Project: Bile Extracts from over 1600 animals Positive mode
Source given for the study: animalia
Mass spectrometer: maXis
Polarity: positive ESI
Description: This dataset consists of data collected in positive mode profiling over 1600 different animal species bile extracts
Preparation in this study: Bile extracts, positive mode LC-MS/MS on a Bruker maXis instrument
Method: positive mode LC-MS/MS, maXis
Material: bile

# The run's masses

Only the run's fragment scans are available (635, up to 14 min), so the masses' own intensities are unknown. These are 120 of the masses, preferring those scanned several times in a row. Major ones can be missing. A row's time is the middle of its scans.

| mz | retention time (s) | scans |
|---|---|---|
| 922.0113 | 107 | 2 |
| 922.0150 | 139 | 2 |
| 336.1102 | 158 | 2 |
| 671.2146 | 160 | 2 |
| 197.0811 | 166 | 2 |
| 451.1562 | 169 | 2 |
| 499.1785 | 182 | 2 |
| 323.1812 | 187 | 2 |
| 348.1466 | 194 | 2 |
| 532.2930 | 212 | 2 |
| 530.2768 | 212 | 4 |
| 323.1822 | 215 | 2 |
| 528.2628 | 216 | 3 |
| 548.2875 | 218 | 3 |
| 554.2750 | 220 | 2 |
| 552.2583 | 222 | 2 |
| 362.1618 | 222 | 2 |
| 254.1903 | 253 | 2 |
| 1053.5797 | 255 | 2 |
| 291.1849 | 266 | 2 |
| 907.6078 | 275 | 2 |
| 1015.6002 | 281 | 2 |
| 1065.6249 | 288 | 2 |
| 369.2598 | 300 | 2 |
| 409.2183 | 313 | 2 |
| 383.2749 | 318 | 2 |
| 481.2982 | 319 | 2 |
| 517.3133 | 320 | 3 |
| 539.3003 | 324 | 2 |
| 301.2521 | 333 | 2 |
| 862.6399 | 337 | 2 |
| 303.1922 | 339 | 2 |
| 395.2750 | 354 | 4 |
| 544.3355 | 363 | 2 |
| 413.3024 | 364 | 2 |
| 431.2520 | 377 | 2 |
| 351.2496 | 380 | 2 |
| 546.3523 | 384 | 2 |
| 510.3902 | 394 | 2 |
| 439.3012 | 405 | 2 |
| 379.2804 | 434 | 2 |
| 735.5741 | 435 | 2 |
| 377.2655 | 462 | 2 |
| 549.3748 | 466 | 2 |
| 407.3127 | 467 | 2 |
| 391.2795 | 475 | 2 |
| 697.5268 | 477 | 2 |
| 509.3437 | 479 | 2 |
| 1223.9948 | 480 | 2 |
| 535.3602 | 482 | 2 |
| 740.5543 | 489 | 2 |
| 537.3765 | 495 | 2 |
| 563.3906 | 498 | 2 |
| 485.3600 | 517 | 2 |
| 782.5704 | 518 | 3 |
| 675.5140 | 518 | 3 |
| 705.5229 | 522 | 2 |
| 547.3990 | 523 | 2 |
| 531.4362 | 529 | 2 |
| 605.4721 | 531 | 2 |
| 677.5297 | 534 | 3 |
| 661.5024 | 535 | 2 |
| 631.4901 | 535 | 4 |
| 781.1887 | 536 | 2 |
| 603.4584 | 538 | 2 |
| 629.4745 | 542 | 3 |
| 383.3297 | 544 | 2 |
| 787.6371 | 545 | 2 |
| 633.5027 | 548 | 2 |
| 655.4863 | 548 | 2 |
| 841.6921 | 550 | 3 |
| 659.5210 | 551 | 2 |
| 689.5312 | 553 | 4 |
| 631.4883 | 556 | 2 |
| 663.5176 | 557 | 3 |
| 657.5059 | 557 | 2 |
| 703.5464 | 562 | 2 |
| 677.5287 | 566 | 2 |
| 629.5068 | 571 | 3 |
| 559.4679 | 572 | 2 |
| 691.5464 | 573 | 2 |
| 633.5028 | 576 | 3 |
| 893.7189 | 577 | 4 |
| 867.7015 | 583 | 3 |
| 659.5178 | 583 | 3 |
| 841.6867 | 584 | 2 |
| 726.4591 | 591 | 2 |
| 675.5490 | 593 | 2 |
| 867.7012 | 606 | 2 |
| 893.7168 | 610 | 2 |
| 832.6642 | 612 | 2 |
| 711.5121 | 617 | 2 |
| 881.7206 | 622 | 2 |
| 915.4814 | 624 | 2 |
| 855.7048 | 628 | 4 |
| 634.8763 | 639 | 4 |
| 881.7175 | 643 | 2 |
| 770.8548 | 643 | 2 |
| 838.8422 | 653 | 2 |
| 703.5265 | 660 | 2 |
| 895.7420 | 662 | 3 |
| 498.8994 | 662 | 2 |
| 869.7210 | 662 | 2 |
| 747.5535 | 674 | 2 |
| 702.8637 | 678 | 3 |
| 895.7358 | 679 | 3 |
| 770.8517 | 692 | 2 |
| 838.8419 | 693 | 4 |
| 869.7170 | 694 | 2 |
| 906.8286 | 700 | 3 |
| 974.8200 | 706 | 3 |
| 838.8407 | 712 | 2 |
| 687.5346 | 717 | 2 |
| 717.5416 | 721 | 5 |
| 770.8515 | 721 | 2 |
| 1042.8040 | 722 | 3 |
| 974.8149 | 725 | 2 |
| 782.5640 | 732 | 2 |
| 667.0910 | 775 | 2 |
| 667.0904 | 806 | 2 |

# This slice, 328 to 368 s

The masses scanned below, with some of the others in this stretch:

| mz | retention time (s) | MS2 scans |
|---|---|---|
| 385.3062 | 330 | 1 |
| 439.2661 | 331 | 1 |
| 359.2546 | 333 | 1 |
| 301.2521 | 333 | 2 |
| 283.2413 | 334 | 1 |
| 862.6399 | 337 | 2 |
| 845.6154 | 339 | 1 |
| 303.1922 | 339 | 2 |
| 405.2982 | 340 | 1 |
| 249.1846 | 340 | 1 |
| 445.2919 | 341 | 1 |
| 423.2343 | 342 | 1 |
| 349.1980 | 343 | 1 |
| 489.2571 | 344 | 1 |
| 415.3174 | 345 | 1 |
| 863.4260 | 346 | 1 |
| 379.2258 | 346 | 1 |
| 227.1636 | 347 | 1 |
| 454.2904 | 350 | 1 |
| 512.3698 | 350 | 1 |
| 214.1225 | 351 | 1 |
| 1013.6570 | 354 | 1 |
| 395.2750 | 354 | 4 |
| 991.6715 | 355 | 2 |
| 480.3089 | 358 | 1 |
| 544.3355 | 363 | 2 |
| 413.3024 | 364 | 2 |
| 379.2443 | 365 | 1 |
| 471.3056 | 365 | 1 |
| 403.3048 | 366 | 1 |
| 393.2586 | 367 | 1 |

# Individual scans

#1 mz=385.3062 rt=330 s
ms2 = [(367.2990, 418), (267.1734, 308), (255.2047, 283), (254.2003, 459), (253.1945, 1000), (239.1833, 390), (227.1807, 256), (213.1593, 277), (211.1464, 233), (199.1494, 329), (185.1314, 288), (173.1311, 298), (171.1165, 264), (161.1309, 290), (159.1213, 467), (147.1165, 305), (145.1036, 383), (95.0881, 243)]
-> By mass alone: 171.1165 C13H15+, 147.1165 C11H15+.

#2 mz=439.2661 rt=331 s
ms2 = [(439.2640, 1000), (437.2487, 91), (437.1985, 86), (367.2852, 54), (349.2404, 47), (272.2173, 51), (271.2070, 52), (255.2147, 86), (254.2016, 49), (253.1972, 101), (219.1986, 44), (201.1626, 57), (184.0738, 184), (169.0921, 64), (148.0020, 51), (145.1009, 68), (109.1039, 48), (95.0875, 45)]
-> By mass alone: 145.1009 C11H13+.

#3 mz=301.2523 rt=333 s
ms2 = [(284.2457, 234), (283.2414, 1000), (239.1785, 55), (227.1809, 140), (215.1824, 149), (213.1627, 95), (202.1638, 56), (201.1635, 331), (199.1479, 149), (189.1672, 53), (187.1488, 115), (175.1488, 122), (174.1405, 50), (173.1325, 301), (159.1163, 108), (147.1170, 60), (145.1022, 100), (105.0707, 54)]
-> The ion is C21H33O+. Estimated probability 0.98.
Assigned peaks: 105.0707: C8H9+ loss of C13H24O; 145.1022: C11H13+ loss of C10H20O; 147.1170: C11H15+ loss of C10H18O; 159.1163: C12H15+ loss of C9H18O; 173.1325: C13H17+ loss of C8H16O; 175.1488: C13H19+ loss of C8H14O; 187.1488: C14H19+ loss of C7H14O; 199.1479: C15H19+ loss of C6H14O; 201.1635: C15H21+ loss of C6H12O; 213.1627: C16H21+ loss of C5H12O; 227.1809: C17H23+ loss of C4H10O; 239.1785: C18H23+; 283.2414: C21H31+ loss of H2O

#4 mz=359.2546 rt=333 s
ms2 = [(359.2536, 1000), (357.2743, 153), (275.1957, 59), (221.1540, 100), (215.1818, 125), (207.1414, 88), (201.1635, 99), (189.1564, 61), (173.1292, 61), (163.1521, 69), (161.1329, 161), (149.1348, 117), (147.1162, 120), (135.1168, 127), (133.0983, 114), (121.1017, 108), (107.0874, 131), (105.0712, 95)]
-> By mass alone: 161.1329 C12H17+, 147.1162 C11H15+, 135.1168 C10H15+, 121.1017 C9H13+.

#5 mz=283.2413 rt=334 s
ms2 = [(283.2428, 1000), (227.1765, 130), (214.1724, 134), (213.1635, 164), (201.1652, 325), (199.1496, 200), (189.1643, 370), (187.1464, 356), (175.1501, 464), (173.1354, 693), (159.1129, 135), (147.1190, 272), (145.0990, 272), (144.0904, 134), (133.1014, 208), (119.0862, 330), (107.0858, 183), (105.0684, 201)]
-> The ion is C21H31+.

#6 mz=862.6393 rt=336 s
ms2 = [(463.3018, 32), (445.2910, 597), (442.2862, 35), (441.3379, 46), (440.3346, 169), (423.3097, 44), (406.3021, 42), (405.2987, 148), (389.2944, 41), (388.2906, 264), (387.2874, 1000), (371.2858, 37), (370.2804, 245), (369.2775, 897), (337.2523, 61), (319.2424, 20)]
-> Best ion formula, uncertain: C50H88NO10+. This ion alone may not settle the call. Estimated probability 0.89.
Assigned peaks: 337.2523: C24H33O+; 369.2775: C25H37O2+; 387.2874: C25H39O3+; 405.2987: C25H41O4+; 423.3097: C25H43O5+; 440.3346: C25H46NO5+

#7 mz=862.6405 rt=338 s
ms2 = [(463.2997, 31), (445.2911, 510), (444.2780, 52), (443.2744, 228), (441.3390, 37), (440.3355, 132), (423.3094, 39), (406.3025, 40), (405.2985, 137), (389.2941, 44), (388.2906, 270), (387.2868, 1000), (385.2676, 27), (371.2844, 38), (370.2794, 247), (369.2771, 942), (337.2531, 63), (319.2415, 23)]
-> The ion is C50H88NO10+. This ion alone may not settle the call. Estimated probability 0.91.
Assigned peaks: 337.2531: C24H33O+; 369.2771: C25H37O2+; 387.2868: C25H39O3+; 405.2985: C25H41O4+; 440.3355: C25H46NO5+; 443.2744: C34H35+

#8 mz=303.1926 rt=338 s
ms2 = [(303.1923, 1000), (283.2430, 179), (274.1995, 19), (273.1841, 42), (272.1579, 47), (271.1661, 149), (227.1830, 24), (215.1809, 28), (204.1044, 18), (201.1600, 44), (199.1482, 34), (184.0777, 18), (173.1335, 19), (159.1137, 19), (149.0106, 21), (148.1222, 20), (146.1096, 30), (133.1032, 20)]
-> Mass differences fit CH4O to 271.1661.

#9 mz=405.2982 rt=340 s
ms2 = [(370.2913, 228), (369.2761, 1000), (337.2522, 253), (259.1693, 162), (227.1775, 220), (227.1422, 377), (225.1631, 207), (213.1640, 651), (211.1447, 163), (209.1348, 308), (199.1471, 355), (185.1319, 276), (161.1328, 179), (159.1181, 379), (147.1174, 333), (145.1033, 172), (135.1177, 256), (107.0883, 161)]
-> Best ion formula, uncertain: C25H41O4+. This ion alone may not settle the call. Estimated probability 0.87.
Assigned peaks: 135.1177: C10H15+; 147.1174: C11H15+; 161.1328: C12H17+; 185.1319: C14H17+; 199.1471: C15H19+; 213.1640: C16H21+ loss of C9H20O4; 227.1775: C17H23+ loss of C8H18O4; 259.1693: C17H23O2+ loss of C8H18O2; 337.2522: C24H33O+; 369.2761: C25H37O2+ loss of 2 H2O

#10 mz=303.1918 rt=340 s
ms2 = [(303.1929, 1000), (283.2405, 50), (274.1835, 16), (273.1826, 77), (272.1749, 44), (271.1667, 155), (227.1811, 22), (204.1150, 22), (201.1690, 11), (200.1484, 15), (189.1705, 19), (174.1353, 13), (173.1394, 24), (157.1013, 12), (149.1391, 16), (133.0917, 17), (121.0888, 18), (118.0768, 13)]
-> Mass differences fit CH2O to 273.1826, CH4O to 271.1667. By mass alone: 149.1391 C5H17N4O+.

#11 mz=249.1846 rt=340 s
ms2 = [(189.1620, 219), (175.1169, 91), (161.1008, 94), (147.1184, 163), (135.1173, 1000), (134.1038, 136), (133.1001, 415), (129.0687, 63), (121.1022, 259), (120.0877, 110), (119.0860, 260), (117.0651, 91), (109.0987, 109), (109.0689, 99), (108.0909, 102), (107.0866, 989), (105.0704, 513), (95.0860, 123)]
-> The ion is C16H25O2+. Estimated probability 1.00.
Assigned peaks: 95.0860: C7H11+ loss of C9H14O2; 105.0704: C8H9+ loss of C8H16O2; 107.0866: C8H11+ loss of C8H14O2; 119.0860: C9H11+ loss of C7H14O2; 121.1022: C9H13+ loss of C7H12O2; 129.0687: C10H9+; 133.1001: C10H13+ loss of C6H12O2; 135.1173: C10H15+ loss of C6H10O2; 189.1620: C14H21+ loss of C2H4O2

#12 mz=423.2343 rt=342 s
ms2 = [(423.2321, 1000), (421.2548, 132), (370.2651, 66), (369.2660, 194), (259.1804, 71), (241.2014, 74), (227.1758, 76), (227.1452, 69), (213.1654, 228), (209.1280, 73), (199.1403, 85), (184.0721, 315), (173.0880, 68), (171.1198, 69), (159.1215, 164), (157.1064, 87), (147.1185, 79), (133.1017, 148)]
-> By mass alone: 133.1017 C10H13+.

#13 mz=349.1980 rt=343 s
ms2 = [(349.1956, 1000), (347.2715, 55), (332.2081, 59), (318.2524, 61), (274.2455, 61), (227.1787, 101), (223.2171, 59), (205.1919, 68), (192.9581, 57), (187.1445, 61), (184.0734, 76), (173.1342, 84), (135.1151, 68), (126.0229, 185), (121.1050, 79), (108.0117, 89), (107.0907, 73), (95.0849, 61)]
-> Mass differences fit C6H10O5 to 187.1445.

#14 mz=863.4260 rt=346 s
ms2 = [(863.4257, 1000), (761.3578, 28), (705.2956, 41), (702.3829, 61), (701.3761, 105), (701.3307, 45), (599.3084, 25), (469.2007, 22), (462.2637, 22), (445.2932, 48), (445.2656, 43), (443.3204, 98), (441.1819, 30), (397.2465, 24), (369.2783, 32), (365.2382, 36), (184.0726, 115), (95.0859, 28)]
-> Mass differences fit C6H10O5 to 701.3761. By mass alone: 95.0859 C7H11+.

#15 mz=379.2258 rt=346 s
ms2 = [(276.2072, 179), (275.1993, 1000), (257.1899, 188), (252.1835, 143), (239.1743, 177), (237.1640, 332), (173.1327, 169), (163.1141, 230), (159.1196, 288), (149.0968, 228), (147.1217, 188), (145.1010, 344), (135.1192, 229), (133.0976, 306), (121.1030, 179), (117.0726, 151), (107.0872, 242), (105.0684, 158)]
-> By mass alone: 173.1327 C13H17+, 149.0968 C10H13O+, 145.1010 C11H13+.

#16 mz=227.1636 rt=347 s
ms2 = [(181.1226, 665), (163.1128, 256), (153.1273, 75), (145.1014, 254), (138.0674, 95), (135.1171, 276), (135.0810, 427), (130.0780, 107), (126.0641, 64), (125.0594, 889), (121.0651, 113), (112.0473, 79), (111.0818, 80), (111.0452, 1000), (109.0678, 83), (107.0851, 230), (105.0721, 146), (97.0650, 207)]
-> Ion C13H23O3+, likely [M+H]+ of C13H22O3; structure open. Estimated probability 0.91.
Assigned peaks: 97.0650: C6H9O+ loss of C7H14O2; 107.0851: C8H11+ loss of C5H12O3; 121.0651: C8H9O+; 125.0594: C7H9O2+ loss of C6H14O; 135.1171: C10H15+ loss of C3H8O3; 145.1014: C11H13+; 153.1273: C10H17O+ loss of C3H6O2; 163.1128: C11H15O+; 181.1226: C11H17O2+ loss of C2H6O

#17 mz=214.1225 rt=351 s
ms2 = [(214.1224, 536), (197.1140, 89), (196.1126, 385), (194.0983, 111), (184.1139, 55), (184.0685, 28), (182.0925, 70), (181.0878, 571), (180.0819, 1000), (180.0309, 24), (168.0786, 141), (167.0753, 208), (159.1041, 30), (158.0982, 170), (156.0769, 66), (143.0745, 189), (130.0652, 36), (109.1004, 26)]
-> Mass differences fit H2O to 196.1126. Candidate ion formulas, none certain: C14H16NO+ 0.95. The first would be C14H15NO as [M+H]+. Assuming C14H16NO+: fragment formulas: 196.1126 C14H14N+, 180.0819 C13H10N+.

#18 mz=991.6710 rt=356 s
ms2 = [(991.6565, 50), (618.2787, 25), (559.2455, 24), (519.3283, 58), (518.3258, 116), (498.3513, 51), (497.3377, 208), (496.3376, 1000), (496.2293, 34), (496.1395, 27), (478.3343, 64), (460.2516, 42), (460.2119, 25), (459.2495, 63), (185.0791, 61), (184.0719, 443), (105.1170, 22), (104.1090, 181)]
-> The ion is C48H101N2O14P2+. Estimated probability 0.98.
Assigned peaks: 184.0719: C5H15NO4P+; 185.0791: C9H13O4+

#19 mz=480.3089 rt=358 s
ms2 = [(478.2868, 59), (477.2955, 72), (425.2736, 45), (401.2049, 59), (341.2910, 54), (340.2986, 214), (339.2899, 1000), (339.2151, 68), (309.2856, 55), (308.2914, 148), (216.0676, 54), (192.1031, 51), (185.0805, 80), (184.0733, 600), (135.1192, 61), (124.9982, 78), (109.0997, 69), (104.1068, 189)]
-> The ion is C23H47NO7P+. Estimated probability 1.00. Likely class: Glycerophospholipids.
Assigned peaks: 104.1068: C5H14NO+; 109.0997: C8H13+; 184.0733: C5H15NO4P+; 185.0805: C9H13O4+; 192.1031: C11H14NO2+; 339.2899: C21H39O3+ loss of C2H8NO4P

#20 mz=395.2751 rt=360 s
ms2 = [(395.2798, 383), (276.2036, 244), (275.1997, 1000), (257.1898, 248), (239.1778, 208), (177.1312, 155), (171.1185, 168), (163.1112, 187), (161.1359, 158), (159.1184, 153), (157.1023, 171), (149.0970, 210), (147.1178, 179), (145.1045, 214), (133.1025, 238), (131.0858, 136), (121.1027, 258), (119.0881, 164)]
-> By mass alone: 149.0970 C10H13O+, 147.1178 C11H15+, 131.0858 C10H11+.

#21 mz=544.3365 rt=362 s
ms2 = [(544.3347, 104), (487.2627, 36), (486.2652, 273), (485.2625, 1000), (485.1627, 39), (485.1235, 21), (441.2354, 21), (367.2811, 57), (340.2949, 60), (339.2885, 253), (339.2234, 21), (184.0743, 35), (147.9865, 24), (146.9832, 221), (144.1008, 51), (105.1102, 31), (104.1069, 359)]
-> Ion C26H52NNaO7P+, likely [M+Na]+ of C26H52NO7P; structure open. Estimated probability 0.97.
Assigned peaks: 104.1069: C5H14NO+; 144.1008: C7H14NO2+; 146.9832: C4H4O4P+; 485.2625: C23H43NaO7P+ loss of C3H9N; 544.3347: C26H52NNaO7P+ (precursor)

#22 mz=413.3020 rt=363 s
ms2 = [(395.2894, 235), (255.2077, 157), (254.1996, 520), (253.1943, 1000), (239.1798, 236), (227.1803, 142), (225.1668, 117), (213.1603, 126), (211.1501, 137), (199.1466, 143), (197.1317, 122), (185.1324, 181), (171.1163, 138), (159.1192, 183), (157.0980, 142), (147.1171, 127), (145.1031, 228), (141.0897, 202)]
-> The ion is C27H41O3+. Estimated probability 1.00. Likely class: Steroids and steroid derivatives.
Assigned peaks: 141.0897: C8H13O2+; 147.1171: C11H15+; 171.1163: C13H15+; 185.1324: C14H17+; 197.1317: C15H17+; 199.1466: C15H19+; 227.1803: C17H23+ loss of C10H18O3; 239.1798: C18H23+ loss of C9H18O3; 253.1943: C19H25+ loss of C8H16O3

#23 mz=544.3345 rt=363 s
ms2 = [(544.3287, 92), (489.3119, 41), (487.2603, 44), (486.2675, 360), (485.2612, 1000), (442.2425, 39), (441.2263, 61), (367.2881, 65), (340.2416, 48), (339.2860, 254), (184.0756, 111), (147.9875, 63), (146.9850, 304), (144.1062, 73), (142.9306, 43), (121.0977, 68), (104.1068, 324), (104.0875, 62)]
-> Ion C26H52NNaO7P+, likely [M+Na]+ of C26H52NO7P; structure open. Estimated probability 0.92.
Assigned peaks: 104.1068: C5H14NO+; 146.9850: C4H4O4P+; 184.0756: C12H10NO+; 339.2860: C19H40NaO3+; 485.2612: C23H43NaO7P+ loss of C3H9N

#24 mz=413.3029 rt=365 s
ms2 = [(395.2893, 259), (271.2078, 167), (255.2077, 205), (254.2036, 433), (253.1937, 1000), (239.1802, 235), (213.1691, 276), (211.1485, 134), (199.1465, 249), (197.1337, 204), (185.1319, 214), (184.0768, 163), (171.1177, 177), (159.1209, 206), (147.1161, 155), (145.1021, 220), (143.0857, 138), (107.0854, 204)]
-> Best ion formula, uncertain: C27H41O3+. Estimated probability 0.53.
Assigned peaks: 107.0854: C8H11+; 143.0857: C11H11+; 145.1021: C11H13+; 147.1161: C11H15+; 171.1177: C13H15+; 185.1319: C14H17+; 197.1337: C15H17+; 199.1465: C15H19+; 211.1485: C16H19+; 239.1802: C18H23+ loss of C9H18O3; 253.1937: C19H25+ loss of C8H16O3

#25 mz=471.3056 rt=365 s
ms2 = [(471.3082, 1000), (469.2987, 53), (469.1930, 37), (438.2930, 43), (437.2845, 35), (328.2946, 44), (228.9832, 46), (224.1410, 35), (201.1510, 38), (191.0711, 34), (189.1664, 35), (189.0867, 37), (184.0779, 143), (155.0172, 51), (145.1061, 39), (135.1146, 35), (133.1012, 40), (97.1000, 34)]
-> By mass alone: 133.1012 C10H13+, 97.1000 C7H13+.

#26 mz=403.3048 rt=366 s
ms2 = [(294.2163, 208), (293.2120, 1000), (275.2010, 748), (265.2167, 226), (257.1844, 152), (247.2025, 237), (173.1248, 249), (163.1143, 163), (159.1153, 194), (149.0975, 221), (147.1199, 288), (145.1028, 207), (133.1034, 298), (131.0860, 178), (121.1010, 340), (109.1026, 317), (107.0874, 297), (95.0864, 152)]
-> By mass alone: 131.0860 C10H11+, 121.1010 C9H13+, 95.0864 C7H11+.

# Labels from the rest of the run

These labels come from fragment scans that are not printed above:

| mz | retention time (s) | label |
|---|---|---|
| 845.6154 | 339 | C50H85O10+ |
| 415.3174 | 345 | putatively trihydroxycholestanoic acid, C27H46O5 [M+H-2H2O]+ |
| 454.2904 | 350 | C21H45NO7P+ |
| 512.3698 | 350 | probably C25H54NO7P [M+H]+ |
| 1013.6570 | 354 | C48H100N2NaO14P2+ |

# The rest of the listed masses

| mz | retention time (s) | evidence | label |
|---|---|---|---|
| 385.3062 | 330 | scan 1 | unlabelled |
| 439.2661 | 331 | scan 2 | unlabelled |
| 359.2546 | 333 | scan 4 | unlabelled |
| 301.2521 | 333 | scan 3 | C21H33O+ |
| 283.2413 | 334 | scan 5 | probably C21H31+ |
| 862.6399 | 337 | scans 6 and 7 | tentatively C50H88NO10+ |
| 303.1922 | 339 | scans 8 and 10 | unlabelled |
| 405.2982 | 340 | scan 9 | tentatively C25H41O4+ |
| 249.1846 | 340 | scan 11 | C16H25O2+ |
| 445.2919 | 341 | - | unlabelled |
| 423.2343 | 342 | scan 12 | unlabelled |
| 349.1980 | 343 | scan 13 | unlabelled |
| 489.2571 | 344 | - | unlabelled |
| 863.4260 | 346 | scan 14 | unlabelled |
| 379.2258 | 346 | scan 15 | unlabelled |
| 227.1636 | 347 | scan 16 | probably C13H22O3 [M+H]+ |
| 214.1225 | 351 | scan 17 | unlabelled |
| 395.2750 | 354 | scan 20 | unlabelled |
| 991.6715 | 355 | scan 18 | C48H101N2O14P2+ |
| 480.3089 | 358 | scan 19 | C23H47NO7P+ |
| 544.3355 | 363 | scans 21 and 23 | probably C26H52NO7P [M+Na]+ |
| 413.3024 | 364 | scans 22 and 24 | C27H41O3+ |
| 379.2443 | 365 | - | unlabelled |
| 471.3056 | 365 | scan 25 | unlabelled |
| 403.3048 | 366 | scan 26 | unlabelled |
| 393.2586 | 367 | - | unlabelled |